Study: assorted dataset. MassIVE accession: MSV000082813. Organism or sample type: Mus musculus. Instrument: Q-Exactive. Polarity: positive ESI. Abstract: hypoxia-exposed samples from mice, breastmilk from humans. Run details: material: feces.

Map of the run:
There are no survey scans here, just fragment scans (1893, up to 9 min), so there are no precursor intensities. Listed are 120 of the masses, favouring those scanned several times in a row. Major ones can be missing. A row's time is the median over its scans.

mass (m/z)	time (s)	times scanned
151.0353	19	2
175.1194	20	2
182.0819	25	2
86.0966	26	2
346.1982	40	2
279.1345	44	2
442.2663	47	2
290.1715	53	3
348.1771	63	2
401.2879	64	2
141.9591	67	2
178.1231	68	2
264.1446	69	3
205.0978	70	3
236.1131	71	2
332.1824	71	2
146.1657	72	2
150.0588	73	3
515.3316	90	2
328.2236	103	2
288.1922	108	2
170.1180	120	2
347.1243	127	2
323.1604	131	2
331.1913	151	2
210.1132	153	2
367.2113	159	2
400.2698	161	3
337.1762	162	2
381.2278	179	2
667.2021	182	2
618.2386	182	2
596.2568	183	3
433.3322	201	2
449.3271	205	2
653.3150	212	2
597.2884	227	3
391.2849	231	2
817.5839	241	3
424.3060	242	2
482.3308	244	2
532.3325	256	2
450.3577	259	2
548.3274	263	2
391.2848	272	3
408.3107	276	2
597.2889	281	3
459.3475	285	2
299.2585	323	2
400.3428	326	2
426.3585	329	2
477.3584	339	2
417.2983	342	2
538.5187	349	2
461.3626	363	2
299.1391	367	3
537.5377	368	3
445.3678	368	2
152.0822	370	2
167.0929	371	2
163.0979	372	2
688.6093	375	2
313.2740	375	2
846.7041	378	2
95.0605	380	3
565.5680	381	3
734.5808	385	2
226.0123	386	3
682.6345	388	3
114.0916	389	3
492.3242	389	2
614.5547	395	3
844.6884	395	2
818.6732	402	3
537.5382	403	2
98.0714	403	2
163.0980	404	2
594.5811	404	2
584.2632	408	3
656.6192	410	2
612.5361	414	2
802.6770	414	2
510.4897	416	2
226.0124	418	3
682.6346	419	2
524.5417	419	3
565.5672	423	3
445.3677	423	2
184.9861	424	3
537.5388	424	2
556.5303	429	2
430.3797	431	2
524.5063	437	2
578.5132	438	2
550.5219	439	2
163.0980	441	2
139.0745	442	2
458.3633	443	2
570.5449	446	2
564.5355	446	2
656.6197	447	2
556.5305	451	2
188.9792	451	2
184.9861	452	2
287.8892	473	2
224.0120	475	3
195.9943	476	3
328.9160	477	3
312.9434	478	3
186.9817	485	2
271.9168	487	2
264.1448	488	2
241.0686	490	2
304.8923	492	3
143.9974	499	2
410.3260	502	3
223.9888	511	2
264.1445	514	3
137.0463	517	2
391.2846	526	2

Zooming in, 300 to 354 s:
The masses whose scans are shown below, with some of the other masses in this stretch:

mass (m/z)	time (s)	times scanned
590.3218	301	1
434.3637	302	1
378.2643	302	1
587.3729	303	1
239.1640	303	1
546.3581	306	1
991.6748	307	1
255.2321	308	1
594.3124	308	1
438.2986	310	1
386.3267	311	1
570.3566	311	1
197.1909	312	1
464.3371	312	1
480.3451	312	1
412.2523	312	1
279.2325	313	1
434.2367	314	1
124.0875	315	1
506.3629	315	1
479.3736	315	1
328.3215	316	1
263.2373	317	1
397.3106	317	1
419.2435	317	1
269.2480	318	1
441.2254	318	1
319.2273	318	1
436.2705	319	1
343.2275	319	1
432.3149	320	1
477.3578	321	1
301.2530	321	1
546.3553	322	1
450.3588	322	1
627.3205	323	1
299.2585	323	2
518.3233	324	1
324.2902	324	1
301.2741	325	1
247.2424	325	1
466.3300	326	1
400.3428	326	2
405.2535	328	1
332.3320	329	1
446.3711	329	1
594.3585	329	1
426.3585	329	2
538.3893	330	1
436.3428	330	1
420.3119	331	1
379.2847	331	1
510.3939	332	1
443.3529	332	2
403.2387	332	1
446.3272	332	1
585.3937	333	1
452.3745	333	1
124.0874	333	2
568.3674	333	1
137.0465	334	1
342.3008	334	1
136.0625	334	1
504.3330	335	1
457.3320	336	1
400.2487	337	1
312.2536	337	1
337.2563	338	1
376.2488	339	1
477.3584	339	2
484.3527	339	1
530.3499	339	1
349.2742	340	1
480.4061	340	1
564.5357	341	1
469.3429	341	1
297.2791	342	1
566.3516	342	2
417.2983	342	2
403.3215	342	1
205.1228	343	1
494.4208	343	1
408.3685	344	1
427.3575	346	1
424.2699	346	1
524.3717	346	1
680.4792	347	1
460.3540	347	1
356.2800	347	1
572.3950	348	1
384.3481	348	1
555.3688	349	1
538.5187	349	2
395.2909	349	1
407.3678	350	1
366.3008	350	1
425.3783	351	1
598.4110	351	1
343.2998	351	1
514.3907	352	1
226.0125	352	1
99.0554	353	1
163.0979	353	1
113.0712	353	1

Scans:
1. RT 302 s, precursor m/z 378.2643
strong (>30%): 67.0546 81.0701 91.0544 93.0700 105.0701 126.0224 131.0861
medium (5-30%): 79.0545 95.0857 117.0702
C22H36NO4+; most likely C22H32O4 as [M+NH4]+. No structure assigned.
Peak formulas, by exact mass:
- 67.0546 = C5H7+
- 79.0545 = C6H7+
- 81.0701 = C6H9+
- 91.0544 = C7H7+
- 93.0700 = C7H9+
- 95.0857 = C7H11+
- 105.0701 = C8H9+
- 117.0702 = C9H9+
- 131.0861 = C10H11+
Ranked candidates for C22H32O4 [M+NH4]+:
- 0.46 Iloprost, CC#CCC(C)C(O)C=CC1C(O)CC2CC(=CCCCC(=O)O)CC21
- 0.54 not listed

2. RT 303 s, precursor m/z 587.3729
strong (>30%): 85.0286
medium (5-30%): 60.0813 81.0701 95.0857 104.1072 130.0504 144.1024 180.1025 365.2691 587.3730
Fragments with one fitting formula: 144.1024 C7H14NO2+, 130.0504 C5H8NO3+, 104.1072 C5H14NO+, 95.0857 C7H11+, 85.0286 C4H5O2+, 81.0701 C6H9+, 60.0813 C3H10N+.

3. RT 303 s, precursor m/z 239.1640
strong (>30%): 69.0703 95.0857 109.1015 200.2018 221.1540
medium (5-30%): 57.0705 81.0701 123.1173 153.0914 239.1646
Neutral losses: H2O to 221.1540. Fragments with one fitting formula: 123.1173 C9H15+, 109.1015 C8H13+, 95.0857 C7H11+, 81.0701 C6H9+, 69.0703 C5H9+, 57.0705 C4H9+.

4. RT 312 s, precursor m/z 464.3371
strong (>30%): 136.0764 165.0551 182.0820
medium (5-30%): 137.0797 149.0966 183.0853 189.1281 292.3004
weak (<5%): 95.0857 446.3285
C27H46NO5+; most likely C27H45NO5 as [M+H]+. No structure assigned. Class: Carboxylic acids and derivatives.
Peak formulas, by exact mass:
- 95.0857 = C7H11+
- 136.0764 = C8H10NO+
- 149.0966 = C10H13O+
- 165.0551 = C9H9O3+
- 182.0820 = C9H12NO3+
- 189.1281 = C13H17O+
- 292.3004 = C20H38N+ loss of C7H8O5
- 446.3285 = C27H44NO4+ loss of H2O

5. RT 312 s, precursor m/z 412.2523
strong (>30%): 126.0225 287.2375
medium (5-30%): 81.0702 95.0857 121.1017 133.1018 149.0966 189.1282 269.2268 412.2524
Lipid FA 20:4 amide of taurine (C22H37NO4S, [M+H]+), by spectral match. Double-bond position and branching are not determined. Compound class: N-acyl amide.
Peak formulas, by exact mass:
- 81.0702 = C6H9+
- 95.0857 = C7H11+
- 121.1017 = C9H13+
- 126.0225 = C2H8NO3S+
- 133.1018 = C10H13+
- 149.0966 = C10H13O+
- 189.1282 = C13H17O+
- 269.2268 = C20H29+
- 287.2375 = C20H31O+ loss of C2H7NO3S
- 412.2524 = C22H38NO4S+ precursor

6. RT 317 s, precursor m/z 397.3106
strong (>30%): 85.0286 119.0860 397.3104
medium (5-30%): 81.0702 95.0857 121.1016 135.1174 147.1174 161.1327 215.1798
Composition C27H41O2+; not identified further.
Peak formulas, by exact mass:
- 81.0702 = C6H9+
- 85.0286 = C4H5O2+
- 95.0857 = C7H11+
- 119.0860 = C9H11+
- 121.1016 = C9H13+
- 135.1174 = C10H15+
- 147.1174 = C11H15+
- 161.1327 = C12H17+
- 215.1798 = C16H23+ loss of C11H18O2
- 397.3104 = C27H41O2+ precursor

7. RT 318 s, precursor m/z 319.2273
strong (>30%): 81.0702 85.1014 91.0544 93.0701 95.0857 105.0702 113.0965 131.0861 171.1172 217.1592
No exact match. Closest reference: FA 20:4;O ([M+H-H2O]+ 303.2319), shifted by +15.9949 (+O). That gives C20H31O3+. The formula is firmer than the structure.
Peak formulas, by exact mass:
- 81.0702 = C6H9+
- 91.0544 = C7H7+
- 93.0701 = C7H9+
- 95.0857 = C7H11+
- 105.0702 = C8H9+
- 131.0861 = C10H11+ loss of C10H20O3
- 171.1172 = C13H15+ loss of C7H16O3
- 217.1592 = C15H21O+ loss of C5H10O2

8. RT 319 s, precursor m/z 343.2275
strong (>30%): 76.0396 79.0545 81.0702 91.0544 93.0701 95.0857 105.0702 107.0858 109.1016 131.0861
Composition C22H31O3+; not identified further.
Peak formulas, by exact mass:
- 79.0545 = C6H7+
- 81.0702 = C6H9+
- 91.0544 = C7H7+
- 93.0701 = C7H9+
- 95.0857 = C7H11+
- 105.0702 = C8H9+
- 107.0858 = C8H11+
- 109.1016 = C8H13+
- 131.0861 = C10H11+

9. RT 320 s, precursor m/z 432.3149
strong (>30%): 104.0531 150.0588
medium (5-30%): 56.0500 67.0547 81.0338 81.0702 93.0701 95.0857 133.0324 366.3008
C23H46NO4S+; most likely C23H45NO4S as [M+H]+. No structure assigned. Class: Carboxylic acids and derivatives.
Peak formulas, by exact mass:
- 56.0500 = C3H6N+
- 67.0547 = C5H7+
- 81.0338 = C5H5O+
- 81.0702 = C6H9+
- 93.0701 = C7H9+
- 95.0857 = C7H11+
- 104.0531 = C4H10NS+
- 133.0324 = C5H9O2S+
- 150.0588 = C5H12NO2S+
- 366.3008 = C22H40NO3+

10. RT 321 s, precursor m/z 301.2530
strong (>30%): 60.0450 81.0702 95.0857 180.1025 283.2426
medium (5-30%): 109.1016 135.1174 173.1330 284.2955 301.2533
Composition C21H33O+; not identified further.
Peak formulas, by exact mass:
- 81.0702 = C6H9+
- 95.0857 = C7H11+
- 109.1016 = C8H13+ loss of C13H20O
- 135.1174 = C10H15+ loss of C11H18O
- 173.1330 = C13H17+ loss of C8H16O
- 283.2426 = C21H31+ loss of H2O
- 301.2533 = C21H33O+ precursor
Ranked candidates:
- 0.16 3alpha-hydroxy-5alpha-pregnan-20-one, CC(=O)C1CCC2C3CCC4CC(O)CCC4(C)C3CCC12C as [M+H-H2O]+
- 0.04 5alpha-Pregn-2-en-20-one, CC(=O)C1CCC2C3CCC4CC=CCC4(C)C3CCC12C as [M+H]+
- 0.80 not listed

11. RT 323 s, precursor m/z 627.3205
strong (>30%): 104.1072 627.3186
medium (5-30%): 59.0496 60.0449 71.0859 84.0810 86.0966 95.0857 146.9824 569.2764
Fragments with one fitting formula: 104.1072 C5H14NO+, 95.0857 C7H11+, 86.0966 C5H12N+, 84.0810 C5H10N+, 71.0859 C5H11+, 60.0449 C2H6NO+, 59.0496 C3H7O+.

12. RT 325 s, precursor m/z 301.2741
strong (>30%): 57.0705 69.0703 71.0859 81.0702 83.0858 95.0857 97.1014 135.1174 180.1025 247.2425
C18H37O3+; most likely C18H36O3 as [M+H]+. No structure assigned. Class: Fatty Acyls.
Peak formulas, by exact mass:
- 57.0705 = C4H9+
- 69.0703 = C5H9+
- 71.0859 = C5H11+
- 81.0702 = C6H9+
- 83.0858 = C6H11+
- 95.0857 = C7H11+
- 97.1014 = C7H13+
- 135.1174 = C10H15+
- 247.2425 = C18H31+ loss of 3 H2O
Ranked candidates for C18H36O3 [M+H]+:
- 0.13 18-hydroxyoctadecanoic acid, O=C(O)CCCCCCCCCCCCCCCCCO
- 0.07 10(S)-Hydroxyoctadecanoic acid, CCCCCCCCC(O)CCCCCCCCC(=O)O
- 0.80 not listed

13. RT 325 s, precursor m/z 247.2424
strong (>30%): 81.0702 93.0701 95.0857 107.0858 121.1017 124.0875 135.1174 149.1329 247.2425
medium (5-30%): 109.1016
Composition C18H31+; not identified further.
Peak formulas, by exact mass:
- 81.0702 = C6H9+ loss of C12H22
- 93.0701 = C7H9+ loss of C11H22
- 95.0857 = C7H11+ loss of C11H20
- 107.0858 = C8H11+ loss of C10H20
- 109.1016 = C8H13+ loss of C10H18
- 121.1017 = C9H13+ loss of C9H18
- 135.1174 = C10H15+ loss of C8H16
- 149.1329 = C11H17+ loss of C7H14
- 247.2425 = C18H31+ precursor

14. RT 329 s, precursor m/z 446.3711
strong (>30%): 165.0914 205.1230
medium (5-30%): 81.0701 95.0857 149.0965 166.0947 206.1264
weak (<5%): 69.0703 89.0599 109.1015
Ion formula probably C29H49O3+. The selected precursor is its M+1 isotope peak.

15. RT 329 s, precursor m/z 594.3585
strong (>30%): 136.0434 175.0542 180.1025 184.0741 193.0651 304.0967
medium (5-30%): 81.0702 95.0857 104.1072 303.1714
Fragments with one fitting formula: 104.1072 C5H14NO+, 95.0857 C7H11+, 81.0702 C6H9+. Formula candidates: C31H52N3O6S+ 0.47.

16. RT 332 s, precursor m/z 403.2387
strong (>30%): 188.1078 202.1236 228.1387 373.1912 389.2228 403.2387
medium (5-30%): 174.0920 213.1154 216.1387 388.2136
Possibly a dimer of the ion at 202.1236. Formula candidates: C26H31N2O2+ 0.66. The first would be C26H30N2O2 as [M+H]+. If C26H31N2O2+: fragment formulas: 389.2228 C25H29N2O2+, 373.1912 C24H25N2O2+, 228.1387 C15H18NO+, 216.1387 C14H18NO+, 202.1236 C13H16NO+, 188.1078 C12H14NO+, 174.0920 C11H12NO+.

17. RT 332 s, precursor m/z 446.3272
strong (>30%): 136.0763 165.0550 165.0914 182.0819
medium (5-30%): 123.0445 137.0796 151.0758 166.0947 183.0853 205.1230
[M+H]+ of FA 18:1 amide of tyrosine, C27H43NO4; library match, given at the level the spectrum supports. Double-bond position and branching are not determined. Class: N-acyl amide.
Peak formulas, by exact mass:
- 123.0445 = C7H7O2+
- 136.0763 = C8H10NO+
- 151.0758 = C9H11O2+
- 165.0550 = C9H9O3+
- 165.0914 = C10H13O2+
- 182.0819 = C9H12NO3+
- 205.1230 = C13H17O2+

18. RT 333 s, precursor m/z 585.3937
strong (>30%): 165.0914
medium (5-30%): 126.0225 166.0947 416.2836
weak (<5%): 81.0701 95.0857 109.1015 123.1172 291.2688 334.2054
C31H57N2O6S+; most likely C31H53NO6S as [M+NH4]+. No structure assigned.
Peak formulas, by exact mass:
- 95.0857 = C7H11+
- 109.1015 = C8H13+
- 126.0225 = C2H8NO3S+
- 165.0914 = C10H13O2+
- 416.2836 = C22H42NO4S+ loss of C9H15NO2
Ranked candidates for C31H53NO6S [M+NH4]+:
- 0.17 Cc1c(C)c2c(c(C)c1O)CCC(C)(CCCC(C)CCCC(C)CCCC(C)C(=O)NCCS(=O)(=O)O)O2 (in silico)
- 0.83 not listed

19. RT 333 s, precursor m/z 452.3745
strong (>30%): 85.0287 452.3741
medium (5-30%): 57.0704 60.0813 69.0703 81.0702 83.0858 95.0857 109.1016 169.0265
Composition C27H50NO4+; not identified further. Class: Fatty Acyls.
Peak formulas, by exact mass:
- 57.0704 = C4H9+
- 60.0813 = C3H10N+
- 69.0703 = C5H9+
- 81.0702 = C6H9+
- 83.0858 = C6H11+
- 85.0287 = C4H5O2+
- 95.0857 = C7H11+
- 109.1016 = C8H13+
- 452.3741 = C27H50NO4+ precursor

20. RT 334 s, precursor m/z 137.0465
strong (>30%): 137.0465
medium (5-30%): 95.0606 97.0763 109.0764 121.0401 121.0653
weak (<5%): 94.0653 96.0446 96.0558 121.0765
Ion formula probably C5H5N4O+. This scan alone may not settle the call.

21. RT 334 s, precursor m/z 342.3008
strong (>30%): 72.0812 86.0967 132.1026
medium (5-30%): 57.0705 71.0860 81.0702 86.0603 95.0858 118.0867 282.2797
C20H39NO3, [M+H]+: Leu-C14:0 or an isomer (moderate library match). C(=O)(CCCCCCCCCCCCC)NC(CC(C)C)C(=O)O Chain isomers are possible.
Peak formulas, by exact mass:
- 57.0705 = C4H9+
- 71.0860 = C5H11+
- 81.0702 = C6H9+
- 86.0967 = C5H12N+
- 95.0858 = C7H11+
- 132.1026 = C6H14NO2+

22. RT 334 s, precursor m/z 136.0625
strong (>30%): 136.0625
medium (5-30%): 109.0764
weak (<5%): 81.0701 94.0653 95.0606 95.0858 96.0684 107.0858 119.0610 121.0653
Ion formula probably C5H6N5+.

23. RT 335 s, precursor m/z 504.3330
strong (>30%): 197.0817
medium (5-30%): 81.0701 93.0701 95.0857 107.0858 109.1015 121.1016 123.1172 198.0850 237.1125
Composition C29H46NO6+; not identified further.
Peak formulas, by exact mass:
- 81.0701 = C6H9+
- 93.0701 = C7H9+
- 95.0857 = C7H11+
- 107.0858 = C8H11+
- 109.1015 = C8H13+
- 121.1016 = C9H13+
- 123.1172 = C9H15+
- 197.0817 = C10H13O4+
- 237.1125 = C13H17O4+

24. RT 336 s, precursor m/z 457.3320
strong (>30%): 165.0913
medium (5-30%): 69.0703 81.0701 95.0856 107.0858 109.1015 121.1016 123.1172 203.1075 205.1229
Composition C29H45O4+; not identified further. Class: Prenol lipids.
Peak formulas, by exact mass:
- 69.0703 = C5H9+
- 81.0701 = C6H9+
- 95.0856 = C7H11+
- 107.0858 = C8H11+
- 109.1015 = C8H13+
- 121.1016 = C9H13+
- 123.1172 = C9H15+
- 165.0913 = C10H13O2+
- 203.1075 = C13H15O2+
- 205.1229 = C13H17O2+

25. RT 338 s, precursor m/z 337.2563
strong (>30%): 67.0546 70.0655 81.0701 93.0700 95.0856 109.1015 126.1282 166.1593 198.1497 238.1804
Fragments with one fitting formula: 166.1593 C11H20N+, 126.1282 C8H16N+, 109.1015 C8H13+, 95.0856 C7H11+, 93.0700 C7H9+, 81.0701 C6H9+, 70.0655 C4H8N+, 67.0546 C5H7+.

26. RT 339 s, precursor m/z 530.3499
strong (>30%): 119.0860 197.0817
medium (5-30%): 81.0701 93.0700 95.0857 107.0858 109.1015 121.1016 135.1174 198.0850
Ion formula probably C31H48NO6+.
Peak formulas, by exact mass:
- 81.0701 = C6H9+
- 93.0700 = C7H9+
- 95.0857 = C7H11+
- 107.0858 = C8H11+
- 109.1015 = C8H13+
- 119.0860 = C9H11+
- 121.1016 = C9H13+
- 135.1174 = C10H15+
- 197.0817 = C10H13O4+

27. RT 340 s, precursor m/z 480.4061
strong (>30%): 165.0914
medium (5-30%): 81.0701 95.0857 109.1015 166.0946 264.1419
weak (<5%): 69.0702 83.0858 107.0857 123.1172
C29H54NO4+; most likely C29H50O4 as [M+NH4]+. No structure assigned. Class: Prenol lipids.
Peak formulas, by exact mass:
- 81.0701 = C6H9+
- 95.0857 = C7H11+
- 109.1015 = C8H13+
- 165.0914 = C10H13O2+

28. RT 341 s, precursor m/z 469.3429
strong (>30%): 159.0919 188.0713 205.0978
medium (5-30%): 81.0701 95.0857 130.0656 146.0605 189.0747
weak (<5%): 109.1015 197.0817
C29H45N2O3+; most likely C29H44N2O3 as [M+H]+. No structure assigned.
Peak formulas, by exact mass:
- 81.0701 = C6H9+
- 95.0857 = C7H11+
- 109.1015 = C8H13+
- 130.0656 = C9H8N+
- 146.0605 = C9H8NO+
- 159.0919 = C10H11N2+
- 188.0713 = C11H10NO2+
- 205.0978 = C11H13N2O2+

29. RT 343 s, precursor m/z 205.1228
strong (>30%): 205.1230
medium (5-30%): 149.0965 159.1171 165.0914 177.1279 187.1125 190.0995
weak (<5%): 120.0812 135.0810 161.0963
Formula only (level 4): ion C13H17O2+; adduct uncertain.
Peak formulas, by exact mass:
- 135.0810 = C9H11O+ loss of C4H6O
- 149.0965 = C10H13O+ loss of C3H4O
- 159.1171 = C12H15+ loss of CH2O2
- 161.0963 = C11H13O+ loss of C2H4O
- 165.0914 = C10H13O2+ loss of C3H4
- 177.1279 = C12H17O+ loss of CO
- 187.1125 = C13H15O+ loss of H2O
- 190.0995 = C12H14O2+•
- 205.1230 = C13H17O2+ precursor

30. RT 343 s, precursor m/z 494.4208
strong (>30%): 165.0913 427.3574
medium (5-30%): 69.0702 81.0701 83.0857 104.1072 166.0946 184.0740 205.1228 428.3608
C30H56NO4+; most likely C30H52O4 as [M+NH4]+. No structure assigned. Class: Prenol lipids.
Peak formulas, by exact mass:
- 69.0702 = C5H9+
- 81.0701 = C6H9+
- 83.0857 = C6H11+
- 165.0913 = C10H13O2+
- 205.1228 = C13H17O2+
- 427.3574 = C29H47O2+

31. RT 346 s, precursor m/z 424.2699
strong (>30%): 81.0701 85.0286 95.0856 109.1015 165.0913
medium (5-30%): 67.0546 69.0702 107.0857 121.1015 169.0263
Lipid: CAR 16:4;O2 (C23H37NO6, [M+H]+).
Peak formulas, by exact mass:
- 67.0546 = C5H7+
- 69.0702 = C5H9+
- 81.0701 = C6H9+
- 85.0286 = C4H5O2+
- 95.0856 = C7H11+
- 107.0857 = C8H11+
- 109.1015 = C8H13+
- 121.1015 = C9H13+
- 165.0913 = C10H13O2+

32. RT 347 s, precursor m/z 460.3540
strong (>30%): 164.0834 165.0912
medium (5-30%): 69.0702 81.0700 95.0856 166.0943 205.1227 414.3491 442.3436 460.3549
Formula candidates: C27H46N3O3+ 0.89; C25H51NO4P+ 0.11. The first would be C27H45N3O3 as [M+H]+. If C27H46N3O3+: assigned product ions: 442.3436 C27H44N3O2+, 414.3491 C26H44N3O+, 205.1227 C13H17O2+, 165.0912 C10H13O2+, 95.0856 C7H11+, 81.0700 C6H9+, 69.0702 C5H9+.

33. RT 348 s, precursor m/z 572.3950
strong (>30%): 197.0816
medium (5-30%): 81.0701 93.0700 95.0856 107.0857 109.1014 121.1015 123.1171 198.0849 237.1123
C34H54NO6+; most likely C34H50O6 as [M+NH4]+. No structure assigned.
Peak formulas, by exact mass:
- 81.0701 = C6H9+
- 93.0700 = C7H9+
- 95.0856 = C7H11+
- 107.0857 = C8H11+
- 109.1014 = C8H13+
- 121.1015 = C9H13+
- 123.1171 = C9H15+
- 197.0816 = C10H13O4+
- 237.1123 = C13H17O4+

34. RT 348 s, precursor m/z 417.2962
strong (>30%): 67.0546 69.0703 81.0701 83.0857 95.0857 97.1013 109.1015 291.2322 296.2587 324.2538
Formula candidates: C21H41N2O6+ 0.73. The first would be C21H40N2O6 as [M+H]+. If C21H41N2O6+: fragment formulas: 324.2538 C19H34NO3+, 296.2587 C18H34NO2+, 291.2322 C19H31O2+, 109.1015 C8H13+, 97.1013 C7H13+, 95.0857 C7H11+, 83.0857 C6H11+, 81.0701 C6H9+, 69.0703 C5H9+, 67.0546 C5H7+. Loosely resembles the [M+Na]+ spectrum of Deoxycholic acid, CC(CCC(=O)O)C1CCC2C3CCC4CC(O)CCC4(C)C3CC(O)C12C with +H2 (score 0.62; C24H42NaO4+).

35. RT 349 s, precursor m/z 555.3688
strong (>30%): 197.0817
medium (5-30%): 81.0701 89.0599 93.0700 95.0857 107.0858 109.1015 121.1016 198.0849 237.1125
Comes out with scan 33, and together they fit one molecule, C34H50O6, as [M+NH4]+ there and [M+H]+ here. That would make the ion C34H51O6+.
Peak formulas, by exact mass:
- 81.0701 = C6H9+
- 93.0700 = C7H9+
- 95.0857 = C7H11+
- 107.0858 = C8H11+
- 109.1015 = C8H13+
- 121.1016 = C9H13+
- 197.0817 = C10H13O4+
- 237.1125 = C13H17O4+

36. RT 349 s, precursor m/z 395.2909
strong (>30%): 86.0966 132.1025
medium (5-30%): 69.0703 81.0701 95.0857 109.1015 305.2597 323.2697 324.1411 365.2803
Ion formula probably C22H39N2O4+.
Peak formulas, by exact mass:
- 69.0703 = C5H9+
- 81.0701 = C6H9+
- 86.0966 = C5H12N+
- 95.0857 = C7H11+
- 109.1015 = C8H13+
- 132.1025 = C6H14NO2+
- 305.2597 = C19H33N2O+ loss of C3H6O3
- 323.2697 = C19H35N2O2+ loss of C3H4O2
- 365.2803 = C21H37N2O3+ loss of CH2O

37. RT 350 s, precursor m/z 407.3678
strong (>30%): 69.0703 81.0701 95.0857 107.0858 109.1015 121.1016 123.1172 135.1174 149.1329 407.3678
Composition C30H47+; not identified further.
Peak formulas, by exact mass:
- 69.0703 = C5H9+
- 81.0701 = C6H9+
- 95.0857 = C7H11+
- 107.0858 = C8H11+
- 109.1015 = C8H13+
- 121.1016 = C9H13+
- 123.1172 = C9H15+
- 135.1174 = C10H15+
- 149.1329 = C11H17+
- 407.3678 = C30H47+ precursor

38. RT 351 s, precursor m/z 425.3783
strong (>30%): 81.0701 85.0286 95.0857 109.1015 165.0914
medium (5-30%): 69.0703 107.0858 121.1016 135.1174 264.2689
Composition C30H49O+; not identified further. This scan alone may not settle the call.
Peak formulas, by exact mass:
- 69.0703 = C5H9+
- 81.0701 = C6H9+
- 95.0857 = C7H11+
- 107.0858 = C8H11+
- 109.1015 = C8H13+
- 121.1016 = C9H13+
- 135.1174 = C10H15+

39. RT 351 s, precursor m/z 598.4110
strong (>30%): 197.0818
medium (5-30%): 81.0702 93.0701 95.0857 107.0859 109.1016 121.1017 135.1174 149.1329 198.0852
C36H56NO6+; most likely C36H52O6 as [M+NH4]+. No structure assigned.
Peak formulas, by exact mass:
- 81.0702 = C6H9+
- 93.0701 = C7H9+
- 95.0857 = C7H11+
- 107.0859 = C8H11+
- 109.1016 = C8H13+
- 121.1017 = C9H13+
- 135.1174 = C10H15+
- 149.1329 = C11H17+
- 197.0818 = C10H13O4+

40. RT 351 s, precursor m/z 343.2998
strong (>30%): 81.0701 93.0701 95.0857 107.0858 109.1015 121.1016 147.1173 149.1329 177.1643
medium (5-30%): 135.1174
Composition C24H39O+; not identified further. Class: Steroids and steroid derivatives.
Peak formulas, by exact mass:
- 81.0701 = C6H9+
- 93.0701 = C7H9+
- 95.0857 = C7H11+
- 107.0858 = C8H11+
- 109.1015 = C8H13+
- 121.1016 = C9H13+
- 135.1174 = C10H15+
- 147.1173 = C11H15+ loss of C13H24O
- 149.1329 = C11H17+ loss of C13H22O
- 177.1643 = C13H21+ loss of C11H18O

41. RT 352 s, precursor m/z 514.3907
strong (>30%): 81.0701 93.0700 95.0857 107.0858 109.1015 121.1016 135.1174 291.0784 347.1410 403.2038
Fragments with one fitting formula: 135.1174 C10H15+, 121.1016 C9H13+, 109.1015 C8H13+, 107.0858 C8H11+, 95.0857 C7H11+, 93.0700 C7H9+, 81.0701 C6H9+.

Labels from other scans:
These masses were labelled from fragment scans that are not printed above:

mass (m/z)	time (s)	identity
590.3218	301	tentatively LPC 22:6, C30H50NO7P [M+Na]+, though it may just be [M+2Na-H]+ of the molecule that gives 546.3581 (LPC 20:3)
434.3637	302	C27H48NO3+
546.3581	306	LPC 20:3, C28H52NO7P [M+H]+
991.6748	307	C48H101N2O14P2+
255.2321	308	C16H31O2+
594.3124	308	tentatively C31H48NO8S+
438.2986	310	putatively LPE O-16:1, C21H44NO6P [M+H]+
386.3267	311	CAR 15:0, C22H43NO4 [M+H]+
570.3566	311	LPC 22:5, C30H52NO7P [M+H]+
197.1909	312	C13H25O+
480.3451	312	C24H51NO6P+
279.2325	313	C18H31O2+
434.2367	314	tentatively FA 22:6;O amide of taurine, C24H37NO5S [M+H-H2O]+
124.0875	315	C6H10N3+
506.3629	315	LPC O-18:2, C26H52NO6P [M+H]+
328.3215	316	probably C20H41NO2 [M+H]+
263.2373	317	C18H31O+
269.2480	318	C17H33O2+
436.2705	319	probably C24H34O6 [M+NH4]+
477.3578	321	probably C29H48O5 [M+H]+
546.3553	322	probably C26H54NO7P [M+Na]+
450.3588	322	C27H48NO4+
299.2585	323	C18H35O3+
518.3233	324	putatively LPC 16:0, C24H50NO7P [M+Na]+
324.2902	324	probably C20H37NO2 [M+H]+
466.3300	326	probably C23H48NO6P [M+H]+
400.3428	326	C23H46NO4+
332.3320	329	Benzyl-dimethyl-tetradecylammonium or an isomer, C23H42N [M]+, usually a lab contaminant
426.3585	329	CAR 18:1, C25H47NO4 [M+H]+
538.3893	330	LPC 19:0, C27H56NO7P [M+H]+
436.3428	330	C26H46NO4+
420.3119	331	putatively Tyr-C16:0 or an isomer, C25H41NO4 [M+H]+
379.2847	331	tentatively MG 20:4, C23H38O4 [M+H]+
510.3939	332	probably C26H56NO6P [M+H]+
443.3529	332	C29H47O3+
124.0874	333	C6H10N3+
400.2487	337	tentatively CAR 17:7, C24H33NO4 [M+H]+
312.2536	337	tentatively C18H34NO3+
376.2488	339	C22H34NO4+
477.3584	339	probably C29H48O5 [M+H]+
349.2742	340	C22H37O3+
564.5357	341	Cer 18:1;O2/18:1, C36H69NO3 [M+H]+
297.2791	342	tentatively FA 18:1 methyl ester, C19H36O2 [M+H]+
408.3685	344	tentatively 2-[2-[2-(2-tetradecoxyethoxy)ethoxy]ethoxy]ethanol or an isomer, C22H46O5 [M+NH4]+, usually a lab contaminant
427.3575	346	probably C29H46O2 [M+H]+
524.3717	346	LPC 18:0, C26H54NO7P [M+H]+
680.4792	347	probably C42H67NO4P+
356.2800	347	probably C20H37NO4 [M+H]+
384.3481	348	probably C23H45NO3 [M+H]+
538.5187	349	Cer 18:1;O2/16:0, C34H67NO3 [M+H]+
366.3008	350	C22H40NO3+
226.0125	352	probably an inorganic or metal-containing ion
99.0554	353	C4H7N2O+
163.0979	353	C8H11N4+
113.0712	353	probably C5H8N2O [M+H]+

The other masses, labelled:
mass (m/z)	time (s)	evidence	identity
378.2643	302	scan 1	probably C22H32O4 [M+NH4]+
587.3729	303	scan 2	not assigned
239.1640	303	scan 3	not assigned
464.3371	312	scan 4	probably C27H45NO5 [M+H]+
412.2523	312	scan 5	putatively FA 20:4 amide of taurine, C22H37NO4S [M+H]+
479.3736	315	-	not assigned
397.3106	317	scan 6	C27H41O2+
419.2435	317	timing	probably [M+H]+ of the molecule that gives 436.2705 (C24H34O6)
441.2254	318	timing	probably [M+Na]+ of the molecule that gives 436.2705 (C24H34O6)
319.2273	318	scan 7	C20H31O3+
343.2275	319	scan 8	C22H31O3+
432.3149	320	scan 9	probably C23H45NO4S [M+H]+
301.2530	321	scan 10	C21H33O+
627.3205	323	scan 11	not assigned
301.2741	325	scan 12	probably C18H36O3 [M+H]+
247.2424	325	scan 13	C18H31+
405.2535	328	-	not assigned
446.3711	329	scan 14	perhaps an isotope peak of C29H49O3+
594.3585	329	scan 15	not assigned
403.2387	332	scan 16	not assigned
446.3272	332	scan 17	putatively FA 18:1 amide of tyrosine, C27H43NO4 [M+H]+
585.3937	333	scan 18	probably C31H53NO6S [M+NH4]+
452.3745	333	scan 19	C27H50NO4+
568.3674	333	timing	probably [M+H]+ of the molecule that gives 585.3937 (C31H53NO6S)
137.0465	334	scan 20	tentatively C5H5N4O+
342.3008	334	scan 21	tentatively Leu-C14:0 or an isomer, C20H39NO3 [M+H]+
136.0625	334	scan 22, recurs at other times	tentatively C5H6N5+ (perhaps background, or a peak's tail)
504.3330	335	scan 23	C29H46NO6+
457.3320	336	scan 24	C29H45O4+
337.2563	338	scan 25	not assigned
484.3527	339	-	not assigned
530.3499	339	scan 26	tentatively C31H48NO6+
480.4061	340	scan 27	probably C29H50O4 [M+NH4]+
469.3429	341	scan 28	probably C29H44N2O3 [M+H]+
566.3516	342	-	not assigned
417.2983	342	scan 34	not assigned
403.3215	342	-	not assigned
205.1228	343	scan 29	C13H17O2+
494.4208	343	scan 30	probably C30H52O4 [M+NH4]+
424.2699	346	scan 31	CAR 16:4;O2, C23H37NO6 [M+H]+
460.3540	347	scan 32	not assigned
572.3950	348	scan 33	probably C34H50O6 [M+NH4]+
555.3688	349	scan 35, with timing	probably [M+H]+ of the molecule that gives 572.3950 (C34H50O6)
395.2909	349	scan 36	tentatively C22H39N2O4+
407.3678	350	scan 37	C30H47+
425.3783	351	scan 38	probably C30H49O+
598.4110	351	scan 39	probably C36H52O6 [M+NH4]+
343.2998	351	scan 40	C24H39O+
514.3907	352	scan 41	not assigned

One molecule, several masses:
- At 319 s, 3 masses probably come from one molecule, C24H34O6: 436.2705 [M+NH4]+, 419.2435 [M+H]+ and 441.2254 [M+Na]+.
- At 333 s, 2 masses probably come from one molecule, C31H53NO6S: 585.3937 [M+NH4]+ and 568.3674 [M+H]+.
- At 348 s, 2 masses probably come from one molecule, C34H50O6: 572.3950 [M+NH4]+ and 555.3688 [M+H]+.